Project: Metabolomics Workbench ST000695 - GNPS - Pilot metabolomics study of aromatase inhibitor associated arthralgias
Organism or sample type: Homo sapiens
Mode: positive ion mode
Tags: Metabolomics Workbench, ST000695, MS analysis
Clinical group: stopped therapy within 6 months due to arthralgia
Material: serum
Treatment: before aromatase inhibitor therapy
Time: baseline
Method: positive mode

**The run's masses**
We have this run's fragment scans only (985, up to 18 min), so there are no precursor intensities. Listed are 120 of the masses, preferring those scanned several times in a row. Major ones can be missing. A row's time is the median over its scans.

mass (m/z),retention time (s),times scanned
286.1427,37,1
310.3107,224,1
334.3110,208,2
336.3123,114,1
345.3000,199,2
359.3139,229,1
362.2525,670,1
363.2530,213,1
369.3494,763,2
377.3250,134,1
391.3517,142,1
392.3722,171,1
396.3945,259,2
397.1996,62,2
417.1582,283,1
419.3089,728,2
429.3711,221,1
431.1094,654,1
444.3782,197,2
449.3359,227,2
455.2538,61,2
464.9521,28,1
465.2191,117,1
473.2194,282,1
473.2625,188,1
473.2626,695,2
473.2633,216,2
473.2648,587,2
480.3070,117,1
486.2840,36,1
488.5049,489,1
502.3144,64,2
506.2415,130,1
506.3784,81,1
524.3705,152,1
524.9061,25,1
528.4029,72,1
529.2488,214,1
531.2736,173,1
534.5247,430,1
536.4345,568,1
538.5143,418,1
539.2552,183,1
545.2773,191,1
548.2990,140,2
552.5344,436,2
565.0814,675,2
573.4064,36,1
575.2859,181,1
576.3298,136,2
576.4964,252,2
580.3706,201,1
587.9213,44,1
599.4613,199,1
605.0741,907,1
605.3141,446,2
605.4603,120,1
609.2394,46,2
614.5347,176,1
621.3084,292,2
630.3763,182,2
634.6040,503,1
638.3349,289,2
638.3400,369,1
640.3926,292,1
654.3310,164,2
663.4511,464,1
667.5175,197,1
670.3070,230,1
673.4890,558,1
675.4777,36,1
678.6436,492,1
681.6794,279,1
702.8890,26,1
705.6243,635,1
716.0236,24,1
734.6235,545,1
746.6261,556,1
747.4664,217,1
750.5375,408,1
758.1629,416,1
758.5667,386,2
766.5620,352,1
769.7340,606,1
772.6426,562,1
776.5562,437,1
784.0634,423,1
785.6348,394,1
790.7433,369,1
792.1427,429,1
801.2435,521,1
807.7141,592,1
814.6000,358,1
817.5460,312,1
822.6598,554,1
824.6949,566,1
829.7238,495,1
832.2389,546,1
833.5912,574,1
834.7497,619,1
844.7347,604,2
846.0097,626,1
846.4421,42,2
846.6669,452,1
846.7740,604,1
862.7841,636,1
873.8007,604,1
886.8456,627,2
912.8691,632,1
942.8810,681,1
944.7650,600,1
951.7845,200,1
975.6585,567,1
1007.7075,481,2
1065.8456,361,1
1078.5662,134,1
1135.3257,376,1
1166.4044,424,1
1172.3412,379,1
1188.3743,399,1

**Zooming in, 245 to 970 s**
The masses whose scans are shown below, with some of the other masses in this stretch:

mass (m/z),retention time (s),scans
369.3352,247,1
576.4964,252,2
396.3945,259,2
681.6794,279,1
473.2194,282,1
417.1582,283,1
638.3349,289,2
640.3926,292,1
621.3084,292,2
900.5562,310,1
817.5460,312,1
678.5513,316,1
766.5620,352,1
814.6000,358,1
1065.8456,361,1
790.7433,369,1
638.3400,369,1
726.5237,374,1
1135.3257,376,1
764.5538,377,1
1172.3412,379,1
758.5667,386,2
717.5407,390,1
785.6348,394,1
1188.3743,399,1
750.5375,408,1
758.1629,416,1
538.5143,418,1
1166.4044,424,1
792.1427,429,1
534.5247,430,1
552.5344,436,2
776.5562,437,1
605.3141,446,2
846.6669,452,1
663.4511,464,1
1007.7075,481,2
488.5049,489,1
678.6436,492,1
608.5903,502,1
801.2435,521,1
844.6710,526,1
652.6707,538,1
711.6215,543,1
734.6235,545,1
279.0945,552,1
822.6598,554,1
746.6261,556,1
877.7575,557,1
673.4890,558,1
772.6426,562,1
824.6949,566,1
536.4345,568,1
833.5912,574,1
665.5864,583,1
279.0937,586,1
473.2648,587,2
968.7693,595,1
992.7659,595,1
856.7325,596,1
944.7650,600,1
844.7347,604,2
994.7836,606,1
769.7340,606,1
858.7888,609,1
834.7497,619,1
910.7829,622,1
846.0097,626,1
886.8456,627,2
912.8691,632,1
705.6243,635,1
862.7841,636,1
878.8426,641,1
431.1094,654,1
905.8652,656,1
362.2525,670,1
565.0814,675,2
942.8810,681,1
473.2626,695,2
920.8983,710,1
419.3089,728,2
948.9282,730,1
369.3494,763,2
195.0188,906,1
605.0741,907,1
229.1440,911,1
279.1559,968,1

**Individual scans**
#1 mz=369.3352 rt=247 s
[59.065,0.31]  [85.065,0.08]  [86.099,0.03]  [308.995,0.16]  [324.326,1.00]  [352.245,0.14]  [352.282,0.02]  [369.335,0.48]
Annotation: Ion formula probably C23H45O3+. This ion alone may not settle the call.

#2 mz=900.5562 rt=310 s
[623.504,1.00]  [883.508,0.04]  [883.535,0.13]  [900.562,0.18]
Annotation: Ion C47H83NO13P+, likely [M+NH4]+ of C47H79O13P; structure open. Estimated probability 0.90.
Annotated peaks: 900.562 = precursor; 883.535 = C47H80O13P+ (NH3 lost)

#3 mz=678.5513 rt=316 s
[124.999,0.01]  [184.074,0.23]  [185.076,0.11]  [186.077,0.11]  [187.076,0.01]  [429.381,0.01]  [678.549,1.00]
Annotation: Candidate ion formulas, none certain: C36H77N3O6P+, score 0.21.

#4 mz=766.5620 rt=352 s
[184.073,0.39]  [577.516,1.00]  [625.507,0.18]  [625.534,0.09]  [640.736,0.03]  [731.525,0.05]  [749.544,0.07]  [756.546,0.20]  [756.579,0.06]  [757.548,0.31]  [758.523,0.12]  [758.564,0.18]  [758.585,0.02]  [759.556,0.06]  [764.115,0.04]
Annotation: Ion formula probably C40H81NO10P+. Estimated probability 0.52.
Annotated peaks: 731.525 = C40H76O9P+ (H2O + NH3 lost); 625.534 = C38H74O4P+ (C2H7NO6 lost); 625.507 = C37H69O7+; 577.516 = C37H69O4+; 184.073 = C5H15NO4P+

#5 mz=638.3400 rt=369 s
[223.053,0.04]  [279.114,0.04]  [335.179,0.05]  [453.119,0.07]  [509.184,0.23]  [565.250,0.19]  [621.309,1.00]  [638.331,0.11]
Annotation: Ion formula probably C33H54NO7P2+. Estimated probability 0.59.
Candidates for C33H50O7P2 [M+NH4]+, with the chance of each: CC(C)(C)c1ccc(OP2OCC3(CO2)COP(=O)(Oc2ccc(C(C)(C)C)cc2C(C)(C)C)OC3)c(C(C)(C)C)c1 (0.39); other (0.61)
Annotated peaks: 638.331 = precursor; 621.309 = C33H51O7P2+ (NH3 lost); 565.250 = C29H43O7P2+ (C4H11N lost); 509.184 = C25H35O7P2+ (C8H19N lost)

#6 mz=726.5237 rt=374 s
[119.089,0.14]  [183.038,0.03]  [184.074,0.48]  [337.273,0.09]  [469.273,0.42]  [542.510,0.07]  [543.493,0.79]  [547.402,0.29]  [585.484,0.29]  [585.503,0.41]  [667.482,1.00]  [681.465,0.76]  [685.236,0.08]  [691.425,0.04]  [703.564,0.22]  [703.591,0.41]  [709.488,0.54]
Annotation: Neutral losses: C2H7N to 681.465, C2H8NO4P to 585.503.

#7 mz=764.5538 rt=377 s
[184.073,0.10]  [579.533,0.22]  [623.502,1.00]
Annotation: Ion C44H79NO7P+, likely [M+H]+ of C44H78NO7P; structure open. A better scan would help confirm this. Estimated probability 0.80.
Annotated peaks: 579.533 = C37H71O4+ (C7H8NO3P lost); 184.073 = C5H15NO4P+

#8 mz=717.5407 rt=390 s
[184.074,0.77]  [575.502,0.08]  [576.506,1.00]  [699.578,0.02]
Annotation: Candidate ion formulas, none certain: C40H78O8P+, score 0.27.

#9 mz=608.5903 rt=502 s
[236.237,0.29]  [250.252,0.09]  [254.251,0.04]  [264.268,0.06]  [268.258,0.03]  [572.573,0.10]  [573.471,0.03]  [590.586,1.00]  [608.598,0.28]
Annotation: Tentatively the lipid Cer 39:1;O2 (C39H77NO3, [M+H]+). Estimated probability 0.62.
Annotated peaks: 608.598 = precursor; 590.586 = C39H76NO2+ (H2O lost); 572.573 = C39H74NO+ (2 H2O lost); 264.268 = C18H34N+; 250.252 = C17H32N+; 236.237 = C16H30N+

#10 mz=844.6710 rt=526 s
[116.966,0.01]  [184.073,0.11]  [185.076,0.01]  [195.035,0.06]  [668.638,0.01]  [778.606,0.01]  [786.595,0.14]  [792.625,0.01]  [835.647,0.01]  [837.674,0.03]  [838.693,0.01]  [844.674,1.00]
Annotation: Ion C48H95NO8P+, likely [M+H]+ of C48H94NO8P; structure open. Estimated probability 0.90.
Annotated peaks: 844.674 = precursor; 792.625 = C47H87NO6P+; 786.595 = C44H85NO8P+ (C4H10 lost); 778.606 = C46H85NO6P+; 668.638 = C45H82NO2+; 184.073 = C5H15NO4P+

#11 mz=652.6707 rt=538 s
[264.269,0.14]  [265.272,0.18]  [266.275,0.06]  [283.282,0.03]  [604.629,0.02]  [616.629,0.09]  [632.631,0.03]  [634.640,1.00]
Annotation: Candidate ion formulas, none certain: C46H86N+, score 0.30.

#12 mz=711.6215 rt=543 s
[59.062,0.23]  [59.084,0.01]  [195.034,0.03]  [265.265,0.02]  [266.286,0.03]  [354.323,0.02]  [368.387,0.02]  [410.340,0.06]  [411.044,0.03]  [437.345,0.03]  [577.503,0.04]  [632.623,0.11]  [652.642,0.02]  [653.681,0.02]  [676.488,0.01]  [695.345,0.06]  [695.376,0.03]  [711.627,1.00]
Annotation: Ion formula probably C42H83N2O6+. This ion alone may not settle the call.

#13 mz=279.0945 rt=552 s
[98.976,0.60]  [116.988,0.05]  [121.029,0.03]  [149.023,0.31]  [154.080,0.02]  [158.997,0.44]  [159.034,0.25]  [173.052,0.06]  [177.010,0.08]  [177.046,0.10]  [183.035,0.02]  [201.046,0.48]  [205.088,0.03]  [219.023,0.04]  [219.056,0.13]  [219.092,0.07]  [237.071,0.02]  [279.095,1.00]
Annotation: Composition C18H16OP+; not identified further. Some main peaks are unassigned, so the spectrum may be mixed.

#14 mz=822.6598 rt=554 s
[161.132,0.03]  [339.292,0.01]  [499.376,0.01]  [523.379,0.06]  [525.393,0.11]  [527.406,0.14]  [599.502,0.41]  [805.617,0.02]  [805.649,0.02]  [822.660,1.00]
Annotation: Ion C52H88NO6+, likely [M+NH4]+ of C52H84O6; structure open. Estimated probability 0.88.
Annotated peaks: 822.660 = precursor; 599.502 = C39H67O4+; 527.406 = C34H55O4+; 525.393 = C34H53O4+; 523.379 = C34H51O4+; 161.132 = C12H17+

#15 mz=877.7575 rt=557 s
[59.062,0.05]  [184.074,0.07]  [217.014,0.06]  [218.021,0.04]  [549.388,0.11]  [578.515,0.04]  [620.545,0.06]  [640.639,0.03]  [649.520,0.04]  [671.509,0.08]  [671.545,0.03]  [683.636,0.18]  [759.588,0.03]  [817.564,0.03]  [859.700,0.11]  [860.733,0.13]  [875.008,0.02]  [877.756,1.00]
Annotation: Neutral losses: NH3 to 860.733. Low-mass fragments fit 59.062 C2H7N2+.

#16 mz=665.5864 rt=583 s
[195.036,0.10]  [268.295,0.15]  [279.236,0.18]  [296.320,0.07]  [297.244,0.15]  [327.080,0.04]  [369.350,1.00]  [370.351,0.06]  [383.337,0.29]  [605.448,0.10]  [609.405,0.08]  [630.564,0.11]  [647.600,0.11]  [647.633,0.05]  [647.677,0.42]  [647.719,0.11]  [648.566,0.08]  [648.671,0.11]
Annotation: Probably CE 18:2;O, C45H76O3, as [M+H]+.

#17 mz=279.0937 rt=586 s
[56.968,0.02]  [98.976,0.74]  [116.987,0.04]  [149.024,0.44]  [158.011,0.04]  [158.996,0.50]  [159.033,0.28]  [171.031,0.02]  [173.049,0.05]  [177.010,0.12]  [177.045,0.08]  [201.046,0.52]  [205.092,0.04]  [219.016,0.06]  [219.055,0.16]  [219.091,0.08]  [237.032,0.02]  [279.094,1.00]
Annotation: Composition C18H16OP+; not identified further. Some main peaks are unassigned, so the spectrum may be mixed.

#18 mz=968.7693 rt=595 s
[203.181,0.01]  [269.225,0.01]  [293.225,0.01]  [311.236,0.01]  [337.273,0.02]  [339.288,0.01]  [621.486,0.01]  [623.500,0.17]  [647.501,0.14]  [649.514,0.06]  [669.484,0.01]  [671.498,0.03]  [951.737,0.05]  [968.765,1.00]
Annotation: triacylglycerol; TG 60:12; C63H98O6; [M+NH4]+.
Annotated peaks: 968.765 = precursor; 951.737 = C63H99O6+ (NH3 lost); 671.498 = C45H67O4+; 669.484 = C45H65O4+; 647.501 = C43H67O4+; 623.500 = C41H67O4+; 621.486 = C41H65O4+; 339.288 = C21H39O3+; 337.273 = C21H37O3+; 311.236 = C22H31O+; 269.225 = C20H29+

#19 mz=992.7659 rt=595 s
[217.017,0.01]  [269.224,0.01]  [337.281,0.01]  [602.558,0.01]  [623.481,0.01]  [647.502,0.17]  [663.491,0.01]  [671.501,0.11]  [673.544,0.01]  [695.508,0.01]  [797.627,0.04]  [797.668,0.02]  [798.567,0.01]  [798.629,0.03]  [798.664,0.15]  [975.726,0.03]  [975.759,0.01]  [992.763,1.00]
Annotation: Composition C65H102NO6+; not identified further. Estimated probability 0.95.
Annotated peaks: 992.763 = precursor; 798.664 = C50H88NO6+ (C15H14 lost); 798.567 = C51H76NO6+ (C14H26 lost); 797.668 = C51H89O6+ (C14H13N lost); 695.508 = C47H67O4+; 673.544 = C42H73O6+; 671.501 = C45H67O4+; 647.502 = C43H67O4+; 623.481 = C44H63O2+

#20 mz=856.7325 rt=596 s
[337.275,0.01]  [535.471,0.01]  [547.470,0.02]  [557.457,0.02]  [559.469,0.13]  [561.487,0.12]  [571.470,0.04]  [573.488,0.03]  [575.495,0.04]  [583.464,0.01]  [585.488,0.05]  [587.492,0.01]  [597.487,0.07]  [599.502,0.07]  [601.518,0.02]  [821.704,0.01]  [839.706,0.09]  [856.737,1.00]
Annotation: Composition C54H98NO6+; not identified further. Estimated probability 1.00. Class: Glycerolipids.
Annotated peaks: 856.737 = precursor; 821.704 = C54H93O5+ (H2O + NH3 lost); 601.518 = C39H69O4+; 599.502 = C39H67O4+; 597.487 = C39H65O4+; 585.488 = C38H65O4+; 573.488 = C37H65O4+; 571.470 = C37H63O4+; 561.487 = C36H65O4+; 559.469 = C36H63O4+; 557.457 = C36H61O4+; 547.470 = C35H63O4+; 535.471 = C34H63O4+; 337.275 = C21H37O3+

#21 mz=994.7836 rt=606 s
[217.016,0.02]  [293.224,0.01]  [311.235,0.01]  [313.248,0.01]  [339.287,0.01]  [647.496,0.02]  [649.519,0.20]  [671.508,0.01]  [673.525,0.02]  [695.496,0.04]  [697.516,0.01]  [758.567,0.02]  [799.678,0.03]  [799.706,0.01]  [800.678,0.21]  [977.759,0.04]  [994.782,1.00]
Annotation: Composition C65H104NO6+; not identified further. Estimated probability 0.99.
Annotated peaks: 994.782 = precursor; 977.759 = C65H101O6+ (NH3 lost); 758.567 = C49H76NO5+; 673.525 = C45H69O4+; 649.519 = C43H69O4+; 339.287 = C21H39O3+; 311.235 = C22H31O+

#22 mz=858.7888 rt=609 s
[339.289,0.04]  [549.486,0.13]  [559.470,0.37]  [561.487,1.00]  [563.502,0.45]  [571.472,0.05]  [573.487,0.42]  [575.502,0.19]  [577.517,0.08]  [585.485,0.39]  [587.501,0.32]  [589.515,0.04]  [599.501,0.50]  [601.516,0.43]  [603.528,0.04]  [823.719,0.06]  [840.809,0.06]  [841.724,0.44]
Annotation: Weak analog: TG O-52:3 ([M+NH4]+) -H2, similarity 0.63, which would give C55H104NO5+.

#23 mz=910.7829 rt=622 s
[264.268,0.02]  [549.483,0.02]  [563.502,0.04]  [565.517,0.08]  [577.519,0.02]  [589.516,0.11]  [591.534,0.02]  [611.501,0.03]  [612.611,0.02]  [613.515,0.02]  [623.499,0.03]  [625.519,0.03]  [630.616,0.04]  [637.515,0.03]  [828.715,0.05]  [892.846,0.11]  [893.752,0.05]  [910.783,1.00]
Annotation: Composition C58H104NO6+; not identified further. Estimated probability 0.99.
Annotated peaks: 910.783 = precursor; 828.715 = C52H94NO6+ (C6H10 lost); 637.515 = C42H69O4+; 630.616 = C42H80NO2+; 625.519 = C41H69O4+; 623.499 = C41H67O4+; 613.515 = C40H69O4+; 612.611 = C42H78NO+; 611.501 = C40H67O4+; 591.534 = C38H71O4+; 589.516 = C38H69O4+; 577.519 = C37H69O4+; 565.517 = C36H69O4+; 563.502 = C36H67O4+; 264.268 = C18H34N+

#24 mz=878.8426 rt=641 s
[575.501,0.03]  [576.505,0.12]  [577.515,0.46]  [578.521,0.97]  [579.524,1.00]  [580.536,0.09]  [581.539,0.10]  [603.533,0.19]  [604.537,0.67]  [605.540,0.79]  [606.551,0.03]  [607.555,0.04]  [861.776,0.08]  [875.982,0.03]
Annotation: Ion formula probably C56H112NO5+. Some main peaks are unassigned, so the spectrum may be mixed.

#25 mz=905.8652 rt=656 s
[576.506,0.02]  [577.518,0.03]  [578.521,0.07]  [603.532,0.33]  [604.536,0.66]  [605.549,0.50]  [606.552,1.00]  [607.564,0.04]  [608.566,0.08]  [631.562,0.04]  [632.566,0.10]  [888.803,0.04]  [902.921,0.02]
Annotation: Ion formula probably C57H113N2O5+. This ion alone may not settle the call.

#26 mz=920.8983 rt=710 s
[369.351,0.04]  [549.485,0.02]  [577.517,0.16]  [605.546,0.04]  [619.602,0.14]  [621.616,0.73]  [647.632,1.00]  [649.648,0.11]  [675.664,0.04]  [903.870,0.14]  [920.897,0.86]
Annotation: Ion formula probably C59H118NO5+.
Annotated peaks: 920.897 = precursor; 903.870 = C59H115O5+ (NH3 lost); 675.664 = C45H87O3+; 649.648 = C43H85O3+; 647.632 = C43H83O3+; 621.616 = C41H81O3+; 619.602 = C41H79O3+

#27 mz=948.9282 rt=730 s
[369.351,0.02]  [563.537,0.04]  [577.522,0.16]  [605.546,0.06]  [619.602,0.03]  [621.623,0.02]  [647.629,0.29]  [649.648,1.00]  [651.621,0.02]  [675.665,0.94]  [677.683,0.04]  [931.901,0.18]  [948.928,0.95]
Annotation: Ion formula probably C61H122NO5+.
Annotated peaks: 948.928 = precursor; 931.901 = C61H119O5+ (NH3 lost); 675.665 = C45H87O3+; 649.648 = C43H85O3+; 647.629 = C43H83O3+

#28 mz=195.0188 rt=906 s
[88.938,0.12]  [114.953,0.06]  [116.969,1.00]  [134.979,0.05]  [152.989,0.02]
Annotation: Reads as inorganic or metal-containing ion. Estimated probability 0.80.

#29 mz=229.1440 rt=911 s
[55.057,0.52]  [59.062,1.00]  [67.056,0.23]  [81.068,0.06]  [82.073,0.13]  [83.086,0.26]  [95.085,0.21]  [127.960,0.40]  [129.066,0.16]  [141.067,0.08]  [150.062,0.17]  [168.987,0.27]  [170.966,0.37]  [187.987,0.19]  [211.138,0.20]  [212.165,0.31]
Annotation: Neutral losses: C6H10O4 to 83.086. Low-mass fragments fit 83.086 C6H11+.

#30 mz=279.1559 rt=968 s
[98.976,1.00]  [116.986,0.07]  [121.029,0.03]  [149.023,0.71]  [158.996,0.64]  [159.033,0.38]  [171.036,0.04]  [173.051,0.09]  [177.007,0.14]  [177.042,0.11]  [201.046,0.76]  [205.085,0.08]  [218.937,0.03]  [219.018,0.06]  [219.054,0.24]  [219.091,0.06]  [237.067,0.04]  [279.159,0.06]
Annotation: Likely calcium adduct ion: CaC10H27N2O4+. Estimated probability 0.73.

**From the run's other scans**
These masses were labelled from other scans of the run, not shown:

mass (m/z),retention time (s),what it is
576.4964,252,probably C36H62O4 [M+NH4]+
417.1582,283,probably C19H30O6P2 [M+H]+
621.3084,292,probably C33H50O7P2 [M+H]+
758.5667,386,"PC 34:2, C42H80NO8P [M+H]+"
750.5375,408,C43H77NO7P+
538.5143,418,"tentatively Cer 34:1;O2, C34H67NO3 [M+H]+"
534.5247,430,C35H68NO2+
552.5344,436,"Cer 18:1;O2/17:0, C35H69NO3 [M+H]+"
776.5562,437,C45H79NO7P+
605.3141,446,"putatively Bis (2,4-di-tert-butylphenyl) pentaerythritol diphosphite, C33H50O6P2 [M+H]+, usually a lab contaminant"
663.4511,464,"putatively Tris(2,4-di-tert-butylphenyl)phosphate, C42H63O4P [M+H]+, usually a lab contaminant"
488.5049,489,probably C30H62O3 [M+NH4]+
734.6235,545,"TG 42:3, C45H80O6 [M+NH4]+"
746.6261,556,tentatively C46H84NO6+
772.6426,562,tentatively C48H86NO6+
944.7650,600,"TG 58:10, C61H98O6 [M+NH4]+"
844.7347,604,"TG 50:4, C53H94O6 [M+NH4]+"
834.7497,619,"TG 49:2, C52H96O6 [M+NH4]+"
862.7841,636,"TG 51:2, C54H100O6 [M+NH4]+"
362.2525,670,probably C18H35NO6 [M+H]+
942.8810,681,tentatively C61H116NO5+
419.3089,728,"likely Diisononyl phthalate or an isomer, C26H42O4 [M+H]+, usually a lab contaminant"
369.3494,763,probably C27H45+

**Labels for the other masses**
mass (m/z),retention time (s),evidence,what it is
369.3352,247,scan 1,tentatively C23H45O3+
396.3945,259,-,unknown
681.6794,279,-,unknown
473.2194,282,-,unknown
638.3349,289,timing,probably [M+NH4]+ of the molecule that gives 621.3084 (C33H50O7P2)
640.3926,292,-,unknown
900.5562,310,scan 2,probably C47H79O13P [M+NH4]+
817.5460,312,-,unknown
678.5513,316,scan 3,unknown
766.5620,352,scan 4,tentatively C40H81NO10P+
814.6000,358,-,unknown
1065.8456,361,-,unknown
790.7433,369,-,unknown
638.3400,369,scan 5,tentatively C33H54NO7P2+
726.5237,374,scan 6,unknown
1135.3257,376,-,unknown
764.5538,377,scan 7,probably C44H78NO7P [M+H]+
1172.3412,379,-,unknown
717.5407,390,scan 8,unknown
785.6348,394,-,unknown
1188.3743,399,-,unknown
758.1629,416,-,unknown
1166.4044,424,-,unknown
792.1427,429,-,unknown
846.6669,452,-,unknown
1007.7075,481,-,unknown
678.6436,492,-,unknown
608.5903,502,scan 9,"tentatively Cer 39:1;O2, C39H77NO3 [M+H]+"
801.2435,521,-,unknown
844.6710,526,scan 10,probably C48H94NO8P [M+H]+
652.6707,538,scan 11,unknown
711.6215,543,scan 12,tentatively C42H83N2O6+
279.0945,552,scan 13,probably C18H16OP+ (the spectrum may be mixed)
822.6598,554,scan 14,probably C52H84O6 [M+NH4]+
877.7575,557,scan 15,unknown
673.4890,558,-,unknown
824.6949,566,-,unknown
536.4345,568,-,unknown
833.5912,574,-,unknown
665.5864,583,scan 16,"likely CE 18:2;O, C45H76O3 [M+H]+"
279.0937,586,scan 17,probably C18H16OP+ (the spectrum may be mixed)
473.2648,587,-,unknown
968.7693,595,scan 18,"TG 60:12, C63H98O6 [M+NH4]+"
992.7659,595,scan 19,C65H102NO6+
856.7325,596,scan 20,C54H98NO6+
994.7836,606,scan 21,C65H104NO6+
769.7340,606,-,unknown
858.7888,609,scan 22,unknown
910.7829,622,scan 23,C58H104NO6+
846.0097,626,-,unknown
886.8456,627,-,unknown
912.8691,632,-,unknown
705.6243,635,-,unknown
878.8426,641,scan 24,tentatively C56H112NO5+ (the spectrum may be mixed)
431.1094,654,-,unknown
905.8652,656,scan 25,tentatively C57H113N2O5+
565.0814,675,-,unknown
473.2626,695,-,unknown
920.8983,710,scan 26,tentatively C59H118NO5+
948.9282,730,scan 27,tentatively C61H122NO5+
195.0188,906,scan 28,probably an inorganic or metal-containing ion
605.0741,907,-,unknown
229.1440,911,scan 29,unknown
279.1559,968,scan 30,probably a calcium adduct ion

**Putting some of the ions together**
- At 292 s, 2 masses probably come from one molecule, C33H50O7P2: 621.3084 [M+H]+ and 638.3349 [M+NH4]+.